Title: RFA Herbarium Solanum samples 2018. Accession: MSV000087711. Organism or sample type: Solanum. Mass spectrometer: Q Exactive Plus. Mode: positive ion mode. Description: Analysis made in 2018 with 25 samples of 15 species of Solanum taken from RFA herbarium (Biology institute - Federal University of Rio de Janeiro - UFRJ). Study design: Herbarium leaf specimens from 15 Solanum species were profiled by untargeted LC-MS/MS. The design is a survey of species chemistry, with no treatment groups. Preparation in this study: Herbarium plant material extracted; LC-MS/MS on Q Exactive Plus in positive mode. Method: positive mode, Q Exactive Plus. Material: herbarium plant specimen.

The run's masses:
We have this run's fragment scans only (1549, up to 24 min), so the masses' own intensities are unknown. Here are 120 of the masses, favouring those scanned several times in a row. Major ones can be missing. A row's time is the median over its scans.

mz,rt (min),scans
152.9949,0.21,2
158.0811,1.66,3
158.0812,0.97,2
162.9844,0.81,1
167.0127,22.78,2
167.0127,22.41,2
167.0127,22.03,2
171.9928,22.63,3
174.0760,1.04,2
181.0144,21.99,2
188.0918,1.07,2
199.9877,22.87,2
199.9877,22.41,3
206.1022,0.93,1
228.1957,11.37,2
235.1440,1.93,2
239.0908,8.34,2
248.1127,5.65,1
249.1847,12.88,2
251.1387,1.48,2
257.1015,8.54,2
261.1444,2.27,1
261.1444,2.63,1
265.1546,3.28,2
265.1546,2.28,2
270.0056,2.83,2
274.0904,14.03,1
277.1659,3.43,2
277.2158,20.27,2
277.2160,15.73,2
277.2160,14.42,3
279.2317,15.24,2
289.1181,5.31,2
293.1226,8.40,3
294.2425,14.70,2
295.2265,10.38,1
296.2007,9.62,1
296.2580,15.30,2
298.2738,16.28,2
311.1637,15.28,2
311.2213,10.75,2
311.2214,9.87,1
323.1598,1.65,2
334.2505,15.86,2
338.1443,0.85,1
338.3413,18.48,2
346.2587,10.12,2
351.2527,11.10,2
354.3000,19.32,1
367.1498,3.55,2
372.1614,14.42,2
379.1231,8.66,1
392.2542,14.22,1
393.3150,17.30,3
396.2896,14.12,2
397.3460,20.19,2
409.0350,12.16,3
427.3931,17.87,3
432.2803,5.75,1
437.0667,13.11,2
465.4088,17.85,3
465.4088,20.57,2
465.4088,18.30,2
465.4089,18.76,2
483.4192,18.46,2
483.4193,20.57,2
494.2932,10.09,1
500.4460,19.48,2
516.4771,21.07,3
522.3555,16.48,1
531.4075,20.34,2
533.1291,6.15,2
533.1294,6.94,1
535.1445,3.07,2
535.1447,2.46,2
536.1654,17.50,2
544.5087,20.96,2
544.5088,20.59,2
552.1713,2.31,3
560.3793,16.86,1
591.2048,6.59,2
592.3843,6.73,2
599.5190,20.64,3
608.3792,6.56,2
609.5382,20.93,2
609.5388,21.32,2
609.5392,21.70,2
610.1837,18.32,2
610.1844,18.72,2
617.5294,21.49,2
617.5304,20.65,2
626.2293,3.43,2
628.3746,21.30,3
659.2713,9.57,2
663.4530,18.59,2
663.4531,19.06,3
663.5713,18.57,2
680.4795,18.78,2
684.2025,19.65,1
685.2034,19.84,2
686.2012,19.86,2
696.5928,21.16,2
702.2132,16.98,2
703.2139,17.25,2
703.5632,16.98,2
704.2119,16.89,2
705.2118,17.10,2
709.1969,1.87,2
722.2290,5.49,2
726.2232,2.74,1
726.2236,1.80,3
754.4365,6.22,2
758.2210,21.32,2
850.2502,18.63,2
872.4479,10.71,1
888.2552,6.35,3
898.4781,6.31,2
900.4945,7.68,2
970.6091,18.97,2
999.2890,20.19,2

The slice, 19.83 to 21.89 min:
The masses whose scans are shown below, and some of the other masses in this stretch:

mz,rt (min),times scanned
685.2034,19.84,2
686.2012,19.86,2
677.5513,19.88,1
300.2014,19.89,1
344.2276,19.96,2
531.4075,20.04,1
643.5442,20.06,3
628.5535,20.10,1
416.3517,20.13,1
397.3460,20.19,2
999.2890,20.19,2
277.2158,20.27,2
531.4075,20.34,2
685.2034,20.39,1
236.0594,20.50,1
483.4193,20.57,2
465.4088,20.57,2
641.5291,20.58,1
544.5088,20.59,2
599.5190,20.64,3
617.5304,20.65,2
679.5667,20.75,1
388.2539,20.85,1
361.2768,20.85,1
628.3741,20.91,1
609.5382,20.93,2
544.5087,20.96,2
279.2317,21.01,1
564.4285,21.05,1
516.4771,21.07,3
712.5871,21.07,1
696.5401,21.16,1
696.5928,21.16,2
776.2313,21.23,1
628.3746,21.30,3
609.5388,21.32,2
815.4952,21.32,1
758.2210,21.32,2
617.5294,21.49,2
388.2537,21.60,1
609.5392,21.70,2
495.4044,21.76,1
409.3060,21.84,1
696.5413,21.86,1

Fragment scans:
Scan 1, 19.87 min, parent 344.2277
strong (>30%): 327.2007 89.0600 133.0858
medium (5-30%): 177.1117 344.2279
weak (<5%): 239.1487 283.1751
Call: [M+NH4]+ of C14H30O8: heptaethylene glycol, OCCOCCOCCOCCOCCOCCOCCO. Estimated probability 0.94. Likely class: Organooxygen compounds.
Annotated peaks: 89.0600 = C4H9O2+; 133.0858 = C6H13O3+; 177.1117 = C8H17O4+; 327.2007 = C14H31O8+ loss of NH3; 344.2279 = C14H34NO8+ (precursor)
Structure candidates for C14H30O8 [M+NH4]+, most likely first: heptaethylene glycol, OCCOCCOCCOCCOCCOCCOCCO (94%); not listed (6%)

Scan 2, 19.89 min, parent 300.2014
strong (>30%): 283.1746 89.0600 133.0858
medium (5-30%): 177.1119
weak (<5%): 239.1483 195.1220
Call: [M+NH4]+ of C12H26O7: Hexaethylene glycol, OCCOCCOCCOCCOCCOCCO. Estimated probability 0.94. Likely class: Organooxygen compounds.
Annotated peaks: 89.0600 = C4H9O2+; 133.0858 = C6H13O3+; 283.1746 = C12H27O7+ loss of NH3
Structure candidates for C12H26O7 [M+NH4]+, most likely first: Hexaethylene glycol, OCCOCCOCCOCCOCCOCCO (94%); not listed (6%)

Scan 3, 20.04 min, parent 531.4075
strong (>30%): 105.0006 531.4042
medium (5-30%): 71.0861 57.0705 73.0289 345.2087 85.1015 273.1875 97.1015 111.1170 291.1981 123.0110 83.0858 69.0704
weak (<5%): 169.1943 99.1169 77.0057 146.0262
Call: [M+H]+ of C30H58O5S; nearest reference CCCCCCCCCCCCOC(=O)CCSCCC(=O)OCCCCCCC(O)CCCCC, or a close isomer. Chain, branch and double-bond positions are not determined. Belongs to Carboxylic acids and derivatives.
Annotated peaks: 71.0861 = C5H11+; 73.0289 = C3H5O2+; 77.0057 = C2H5OS+; 83.0858 = C6H11+; 85.1015 = C6H13+; 97.1015 = C7H13+; 99.1169 = C7H15+; 105.0006 = C3H5O2S+; 111.1170 = C8H15+; 123.0110 = C3H7O3S+; 169.1943 = C12H25+; 273.1875 = C15H29O2S+; 291.1981 = C15H31O3S+; 345.2087 = C18H33O4S+ loss of C12H26O; 531.4042 = C30H59O5S+ (precursor)

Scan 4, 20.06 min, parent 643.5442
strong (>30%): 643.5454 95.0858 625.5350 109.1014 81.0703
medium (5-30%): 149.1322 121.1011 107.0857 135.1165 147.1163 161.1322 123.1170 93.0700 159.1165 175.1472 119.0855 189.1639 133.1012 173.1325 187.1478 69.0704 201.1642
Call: Level 4: C45H71O2+.
Annotated peaks: 69.0704 = C5H9+; 81.0703 = C6H9+; 93.0700 = C7H9+; 95.0858 = C7H11+; 107.0857 = C8H11+; 109.1014 = C8H13+; 119.0855 = C9H11+; 121.1011 = C9H13+; 123.1170 = C9H15+; 133.1012 = C10H13+; 135.1165 = C10H15+; 147.1163 = C11H15+; 149.1322 = C11H17+; 159.1165 = C12H15+; 161.1322 = C12H17+; 173.1325 = C13H17+; 175.1472 = C13H19+; 187.1478 = C14H19+; 189.1639 = C14H21+; 201.1642 = C15H21+; 625.5350 = C45H69O+ loss of H2O; 643.5454 = C45H71O2+ (precursor)

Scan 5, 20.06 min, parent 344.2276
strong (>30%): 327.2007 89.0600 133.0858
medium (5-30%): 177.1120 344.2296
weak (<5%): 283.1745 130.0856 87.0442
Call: [M+NH4]+ of C14H30O8: heptaethylene glycol, OCCOCCOCCOCCOCCOCCOCCO. Estimated probability 0.95. Likely class: Organooxygen compounds.
Annotated peaks: 89.0600 = C4H9O2+; 133.0858 = C6H13O3+; 177.1120 = C8H17O4+; 327.2007 = C14H31O8+ loss of NH3; 344.2296 = C14H34NO8+ (precursor)
Structure candidates for C14H30O8 [M+NH4]+, most likely first: heptaethylene glycol, OCCOCCOCCOCCOCCOCCOCCO (95%); not listed (5%)

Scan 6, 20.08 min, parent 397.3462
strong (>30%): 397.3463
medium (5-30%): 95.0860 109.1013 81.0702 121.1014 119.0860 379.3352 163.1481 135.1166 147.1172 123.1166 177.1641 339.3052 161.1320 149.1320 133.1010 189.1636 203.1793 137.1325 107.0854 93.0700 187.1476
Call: Ion formula C28H45O+; adduct and structure open. Estimated probability 1.00. Likely class: Steroids and steroid derivatives.
Annotated peaks: 81.0702 = C6H9+; 93.0700 = C7H9+; 95.0860 = C7H11+; 107.0854 = C8H11+; 109.1013 = C8H13+; 119.0860 = C9H11+; 121.1014 = C9H13+; 123.1166 = C9H15+; 133.1010 = C10H13+; 135.1166 = C10H15+; 137.1325 = C10H17+; 147.1172 = C11H15+; 149.1320 = C11H17+; 161.1320 = C12H17+; 163.1481 = C12H19+; 177.1641 = C13H21+; 187.1476 = C14H19+; 189.1636 = C14H21+; 203.1793 = C15H23+ loss of C13H22O; 339.3052 = C25H39+ loss of C3H6O; 379.3352 = C28H43+ loss of H2O; 397.3463 = C28H45O+ (precursor)
Structure candidates for C28H44O [M+H]+, most likely first: ergosta-5,7,24(28)-trien-3beta-ol, C=C(CCC(C)C1CCC2C3=CC=C4CC(O)CCC4(C)C3CCC21C)C(C)C (8%); Vitamin D2, C=C1CCC(O)CC1=CC=C1CCCC2(C)C1CCC2C(C)C=CC(C)C(C)C (5%); not listed (87%)

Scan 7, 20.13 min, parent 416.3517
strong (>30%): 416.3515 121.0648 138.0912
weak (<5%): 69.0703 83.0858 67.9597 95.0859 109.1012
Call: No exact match. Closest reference: C18 0 N-Acyl Tyramine, CCCCCCCCCCCCCCCCCC(=O)NCCc1ccc(O)cc1 ([M+H]+ 404.3523), shifted by +12.0000 (+C). That gives C27H45NO2 ([M+H]+).
Annotated peaks: 69.0703 = C5H9+; 83.0858 = C6H11+; 95.0859 = C7H11+; 109.1012 = C8H13+; 121.0648 = C8H9O+; 138.0912 = C8H12NO+; 416.3515 = C27H46NO2+ (precursor)

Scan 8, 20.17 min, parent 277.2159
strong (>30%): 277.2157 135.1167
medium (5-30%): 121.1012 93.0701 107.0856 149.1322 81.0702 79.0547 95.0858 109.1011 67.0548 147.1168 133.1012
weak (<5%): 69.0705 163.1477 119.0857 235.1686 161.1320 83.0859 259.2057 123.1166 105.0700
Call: Ion formula C18H29O2+; adduct and structure open. Estimated probability 1.00.
Annotated peaks: 67.0548 = C5H7+; 69.0705 = C5H9+; 79.0547 = C6H7+ loss of C12H22O2; 81.0702 = C6H9+ loss of C12H20O2; 83.0859 = C6H11+ loss of C12H18O2; 93.0701 = C7H9+ loss of C11H20O2; 95.0858 = C7H11+ loss of C11H18O2; 105.0700 = C8H9+ loss of C10H20O2; 107.0856 = C8H11+ loss of C10H18O2; 109.1011 = C8H13+ loss of C10H16O2; 119.0857 = C9H11+ loss of C9H18O2; 121.1012 = C9H13+ loss of C9H16O2; 123.1166 = C9H15+ loss of C9H14O2; 133.1012 = C10H13+ loss of C8H16O2; 135.1167 = C10H15+ loss of C8H14O2; 147.1168 = C11H15+ loss of C7H14O2; 149.1322 = C11H17+ loss of C7H12O2; 161.1320 = C12H17+ loss of C6H12O2; 163.1477 = C12H19+ loss of C6H10O2; 235.1686 = C15H23O2+ loss of C3H6; 259.2057 = C18H27O+ loss of H2O; 277.2157 = C18H29O2+ (precursor)

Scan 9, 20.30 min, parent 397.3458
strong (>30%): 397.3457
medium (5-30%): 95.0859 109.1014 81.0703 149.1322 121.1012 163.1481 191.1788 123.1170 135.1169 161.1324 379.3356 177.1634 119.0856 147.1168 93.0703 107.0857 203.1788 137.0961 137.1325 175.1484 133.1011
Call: Ion formula C28H45O+; adduct and structure open. Estimated probability 1.00. Likely class: Steroids and steroid derivatives.
Annotated peaks: 81.0703 = C6H9+; 93.0703 = C7H9+; 95.0859 = C7H11+; 107.0857 = C8H11+; 109.1014 = C8H13+; 119.0856 = C9H11+; 121.1012 = C9H13+; 123.1170 = C9H15+; 133.1011 = C10H13+; 135.1169 = C10H15+; 137.0961 = C9H13O+; 137.1325 = C10H17+; 147.1168 = C11H15+; 149.1322 = C11H17+; 161.1324 = C12H17+; 163.1481 = C12H19+; 175.1484 = C13H19+; 177.1634 = C13H21+; 191.1788 = C14H23+; 203.1788 = C15H23+ loss of C13H22O; 379.3356 = C28H43+ loss of H2O; 397.3457 = C28H45O+ (precursor)
Structure candidates for C28H44O [M+H]+, most likely first: ergosta-5,7,24(28)-trien-3beta-ol, C=C(CCC(C)C1CCC2C3=CC=C4CC(O)CCC4(C)C3CCC21C)C(C)C (8%); Vitamin D2, C=C1CCC(O)CC1=CC=C1CCCC2(C)C1CCC2C(C)C=CC(C)C(C)C (5%); not listed (87%)

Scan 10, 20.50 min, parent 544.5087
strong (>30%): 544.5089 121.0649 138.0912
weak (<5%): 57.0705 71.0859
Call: [M+H]+ of n-(4-Hydroxyphenethyl)octacosanamide (C36H65NO2); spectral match. c1(CCNC(=O)CCCCCCCCCCCCCCCCCCCCCCCCCCC)ccc(O)cc1 Chain isomers are possible. Class: Phenols.
Annotated peaks: 57.0705 = C4H9+; 71.0859 = C5H11+; 121.0649 = C8H9O+; 138.0912 = C8H12NO+; 544.5089 = C36H66NO2+ (precursor)

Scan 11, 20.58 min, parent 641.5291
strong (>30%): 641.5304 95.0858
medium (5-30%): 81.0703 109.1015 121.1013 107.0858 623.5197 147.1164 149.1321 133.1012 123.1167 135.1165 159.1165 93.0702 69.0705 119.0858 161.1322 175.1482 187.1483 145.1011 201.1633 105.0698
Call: Level 4: C45H69O2+.
Annotated peaks: 69.0705 = C5H9+; 81.0703 = C6H9+; 93.0702 = C7H9+; 95.0858 = C7H11+; 105.0698 = C8H9+; 107.0858 = C8H11+; 109.1015 = C8H13+; 119.0858 = C9H11+; 121.1013 = C9H13+; 123.1167 = C9H15+; 133.1012 = C10H13+; 135.1165 = C10H15+; 145.1011 = C11H13+; 147.1164 = C11H15+; 149.1321 = C11H17+; 159.1165 = C12H15+; 161.1322 = C12H17+; 175.1482 = C13H19+; 187.1483 = C14H19+; 201.1633 = C15H21+; 623.5197 = C45H67O+ loss of H2O; 641.5304 = C45H69O2+ (precursor)

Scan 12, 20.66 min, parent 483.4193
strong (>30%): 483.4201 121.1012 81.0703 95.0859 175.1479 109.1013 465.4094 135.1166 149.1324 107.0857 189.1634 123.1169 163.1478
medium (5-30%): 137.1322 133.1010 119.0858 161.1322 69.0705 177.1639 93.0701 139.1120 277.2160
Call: Ion formula C33H55O2+; adduct and structure open. Estimated probability 0.97.
Annotated peaks: 69.0705 = C5H9+; 81.0703 = C6H9+; 93.0701 = C7H9+; 95.0859 = C7H11+; 107.0857 = C8H11+; 109.1013 = C8H13+; 119.0858 = C9H11+; 121.1012 = C9H13+; 123.1169 = C9H15+; 133.1010 = C10H13+; 135.1166 = C10H15+; 137.1322 = C10H17+; 139.1120 = C9H15O+; 149.1324 = C11H17+; 161.1322 = C12H17+; 163.1478 = C12H19+; 175.1479 = C13H19+; 177.1639 = C13H21+; 189.1634 = C14H21+; 277.2160 = C18H29O2+; 465.4094 = C33H53O+ loss of H2O; 483.4201 = C33H55O2+ (precursor)

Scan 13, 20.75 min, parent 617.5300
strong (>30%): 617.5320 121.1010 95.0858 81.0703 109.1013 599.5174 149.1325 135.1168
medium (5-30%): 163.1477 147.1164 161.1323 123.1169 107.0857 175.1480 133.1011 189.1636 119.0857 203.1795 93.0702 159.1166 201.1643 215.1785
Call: Formula only (level 4): ion C43H69O2+; adduct uncertain.
Annotated peaks: 81.0703 = C6H9+; 93.0702 = C7H9+; 95.0858 = C7H11+; 107.0857 = C8H11+; 109.1013 = C8H13+; 119.0857 = C9H11+; 121.1010 = C9H13+; 123.1169 = C9H15+; 133.1011 = C10H13+; 135.1168 = C10H15+; 147.1164 = C11H15+; 149.1325 = C11H17+; 159.1166 = C12H15+; 161.1323 = C12H17+; 163.1477 = C12H19+; 175.1480 = C13H19+; 189.1636 = C14H21+; 201.1643 = C15H21+; 203.1795 = C15H23+; 215.1785 = C16H23+; 599.5174 = C43H67O+ loss of H2O; 617.5320 = C43H69O2+ (precursor)

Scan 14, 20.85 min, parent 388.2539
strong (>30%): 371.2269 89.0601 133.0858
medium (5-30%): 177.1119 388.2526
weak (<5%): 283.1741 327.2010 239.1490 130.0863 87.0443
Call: [M+NH4]+ of C16H34O9: Octaethylene glycol, OCCOCCOCCOCCOCCOCCOCCOCCO. Estimated probability 0.92. Likely class: Organooxygen compounds.
Annotated peaks: 89.0601 = C4H9O2+; 133.0858 = C6H13O3+; 177.1119 = C8H17O4+; 371.2269 = C16H35O9+ loss of NH3; 388.2526 = C16H38NO9+ (precursor)
Structure candidates for C16H34O9 [M+NH4]+, most likely first: Octaethylene glycol, OCCOCCOCCOCCOCCOCCOCCOCCO (92%); not listed (8%)

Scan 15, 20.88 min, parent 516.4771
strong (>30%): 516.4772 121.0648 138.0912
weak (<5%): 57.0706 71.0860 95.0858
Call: [M+H]+ of C34H61NO2; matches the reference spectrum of CCCCCCCCCCCCCCCCCCCCCCCCCC(=O)NCCc1ccc(O)cc1. Chain, branch and double-bond positions are not determined. (Benzenoids / Phenols).
Annotated peaks: 57.0706 = C4H9+; 71.0860 = C5H11+; 95.0858 = C7H11+; 121.0648 = C8H9O+; 138.0912 = C8H12NO+; 516.4772 = C34H62NO2+ (precursor)

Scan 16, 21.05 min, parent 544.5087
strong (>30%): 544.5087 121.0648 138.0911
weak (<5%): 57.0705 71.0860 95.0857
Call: Putatively n-(4-Hydroxyphenethyl)octacosanamide (C36H65NO2, [M+H]+): CCCCCCCCCCCCCCCCCCCCCCCCCCCC(=O)NCCc1ccc(O)cc1 The spectrum does not place double bonds or branches. Belongs to Phenols.
Annotated peaks: 57.0705 = C4H9+; 71.0860 = C5H11+; 95.0857 = C7H11+; 121.0648 = C8H9O+; 138.0911 = C8H12NO+; 544.5087 = C36H66NO2+ (precursor)

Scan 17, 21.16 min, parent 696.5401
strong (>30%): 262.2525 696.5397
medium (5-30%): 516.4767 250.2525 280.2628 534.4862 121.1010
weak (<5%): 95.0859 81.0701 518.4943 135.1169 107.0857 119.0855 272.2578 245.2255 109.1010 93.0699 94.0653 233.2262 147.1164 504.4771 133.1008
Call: Ion formula C40H74NO8+; adduct and structure open. Estimated probability 1.00. Likely class: Sphingolipids.
Annotated peaks: 81.0701 = C6H9+; 95.0859 = C7H11+; 121.1010 = C9H13+; 135.1169 = C10H15+; 250.2525 = C17H32N+; 262.2525 = C18H32N+; 280.2628 = C18H34NO+; 516.4767 = C34H62NO2+ loss of C6H12O6; 518.4943 = C34H64NO2+ loss of C6H10O6; 696.5397 = C40H74NO8+ (precursor)

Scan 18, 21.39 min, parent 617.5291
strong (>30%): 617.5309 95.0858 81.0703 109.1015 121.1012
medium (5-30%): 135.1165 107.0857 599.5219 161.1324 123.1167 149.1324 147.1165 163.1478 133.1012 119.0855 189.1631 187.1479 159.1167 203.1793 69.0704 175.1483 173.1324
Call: Level 4: C43H69O2+.
Annotated peaks: 69.0704 = C5H9+; 81.0703 = C6H9+; 95.0858 = C7H11+; 107.0857 = C8H11+; 109.1015 = C8H13+; 119.0855 = C9H11+; 121.1012 = C9H13+; 123.1167 = C9H15+; 133.1012 = C10H13+; 135.1165 = C10H15+; 147.1165 = C11H15+; 149.1324 = C11H17+; 159.1167 = C12H15+; 161.1324 = C12H17+; 163.1478 = C12H19+; 173.1324 = C13H17+; 175.1483 = C13H19+; 187.1479 = C14H19+; 189.1631 = C14H21+; 203.1793 = C15H23+; 617.5309 = C43H69O2+ (precursor)

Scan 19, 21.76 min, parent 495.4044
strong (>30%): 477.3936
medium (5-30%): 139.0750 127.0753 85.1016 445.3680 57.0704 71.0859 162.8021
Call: Best ion formula, uncertain: C30H55O5+. Estimated probability 0.69.
Annotated peaks: 57.0704 = C4H9+; 71.0859 = C5H11+; 85.1016 = C6H13+; 127.0753 = C7H11O2+; 139.0750 = C8H11O2+; 445.3680 = C29H49O3+; 477.3936 = C30H53O4+ loss of H2O

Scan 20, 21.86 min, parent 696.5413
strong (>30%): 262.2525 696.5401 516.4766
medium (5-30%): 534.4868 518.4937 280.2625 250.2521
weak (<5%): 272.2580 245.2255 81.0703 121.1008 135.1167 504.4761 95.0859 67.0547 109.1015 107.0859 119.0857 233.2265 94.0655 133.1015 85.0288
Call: C40H74NO8+; most likely C40H73NO8 as [M+H]+. No structure assigned. Estimated probability 0.98. Likely class: Sphingolipids.
Annotated peaks: 81.0703 = C6H9+; 121.1008 = C9H13+; 245.2255 = C18H29+; 250.2521 = C17H32N+; 262.2525 = C18H32N+; 272.2580 = C16H34NO2+; 280.2625 = C18H34NO+; 516.4766 = C34H62NO2+ loss of C6H12O6; 518.4937 = C34H64NO2+ loss of C6H10O6; 534.4868 = C34H64NO3+ loss of C6H10O5; 696.5401 = C40H74NO8+ (precursor)

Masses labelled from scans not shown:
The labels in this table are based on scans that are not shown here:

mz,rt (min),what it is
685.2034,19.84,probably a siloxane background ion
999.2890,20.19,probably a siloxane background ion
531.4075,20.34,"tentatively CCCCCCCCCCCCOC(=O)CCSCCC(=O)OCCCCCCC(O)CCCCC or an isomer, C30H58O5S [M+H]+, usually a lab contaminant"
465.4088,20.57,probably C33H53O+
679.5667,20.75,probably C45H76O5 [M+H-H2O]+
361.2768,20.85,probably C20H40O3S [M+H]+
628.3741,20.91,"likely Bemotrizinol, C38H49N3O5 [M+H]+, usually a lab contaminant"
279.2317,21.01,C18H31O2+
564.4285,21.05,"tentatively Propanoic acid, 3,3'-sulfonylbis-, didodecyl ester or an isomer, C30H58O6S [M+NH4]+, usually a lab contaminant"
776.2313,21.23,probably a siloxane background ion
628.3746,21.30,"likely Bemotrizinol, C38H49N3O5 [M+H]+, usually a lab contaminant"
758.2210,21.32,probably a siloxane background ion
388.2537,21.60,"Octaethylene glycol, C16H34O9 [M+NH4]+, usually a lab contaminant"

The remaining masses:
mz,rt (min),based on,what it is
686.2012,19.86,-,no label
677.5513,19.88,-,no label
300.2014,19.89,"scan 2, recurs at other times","Hexaethylene glycol, C12H26O7 [M+NH4]+, usually a lab contaminant (perhaps background, or a peak's tail)"
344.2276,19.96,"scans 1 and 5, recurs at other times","heptaethylene glycol, C14H30O8 [M+NH4]+, usually a lab contaminant (perhaps background, or a peak's tail)"
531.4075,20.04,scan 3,"tentatively CCCCCCCCCCCCOC(=O)CCSCCC(=O)OCCCCCCC(O)CCCCC or an isomer, C30H58O5S [M+H]+, usually a lab contaminant"
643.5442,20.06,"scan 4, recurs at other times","C45H71O2+ (perhaps background, or a peak's tail)"
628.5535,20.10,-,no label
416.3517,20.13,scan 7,probably C27H45NO2 [M+H]+
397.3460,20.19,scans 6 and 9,C28H45O+
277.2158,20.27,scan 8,C18H29O2+
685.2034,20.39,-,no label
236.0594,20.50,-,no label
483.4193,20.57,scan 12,C33H55O2+
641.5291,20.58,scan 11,C45H69O2+
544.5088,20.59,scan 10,"putatively n-(4-Hydroxyphenethyl)octacosanamide or an isomer, C36H65NO2 [M+H]+"
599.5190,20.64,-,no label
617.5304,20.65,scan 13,C43H69O2+
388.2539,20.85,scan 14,"Octaethylene glycol, C16H34O9 [M+NH4]+, usually a lab contaminant"
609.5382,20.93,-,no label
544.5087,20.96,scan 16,"putatively n-(4-Hydroxyphenethyl)octacosanamide or an isomer, C36H65NO2 [M+H]+"
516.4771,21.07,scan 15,"putatively CCCCCCCCCCCCCCCCCCCCCCCCCC(=O)NCCc1ccc(O)cc1 or an isomer, C34H61NO2 [M+H]+"
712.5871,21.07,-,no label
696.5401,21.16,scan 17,C40H74NO8+
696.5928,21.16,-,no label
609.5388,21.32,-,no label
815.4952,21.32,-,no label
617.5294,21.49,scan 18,C43H69O2+
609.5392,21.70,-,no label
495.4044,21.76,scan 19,tentatively C30H55O5+
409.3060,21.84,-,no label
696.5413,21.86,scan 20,probably C40H73NO8 [M+H]+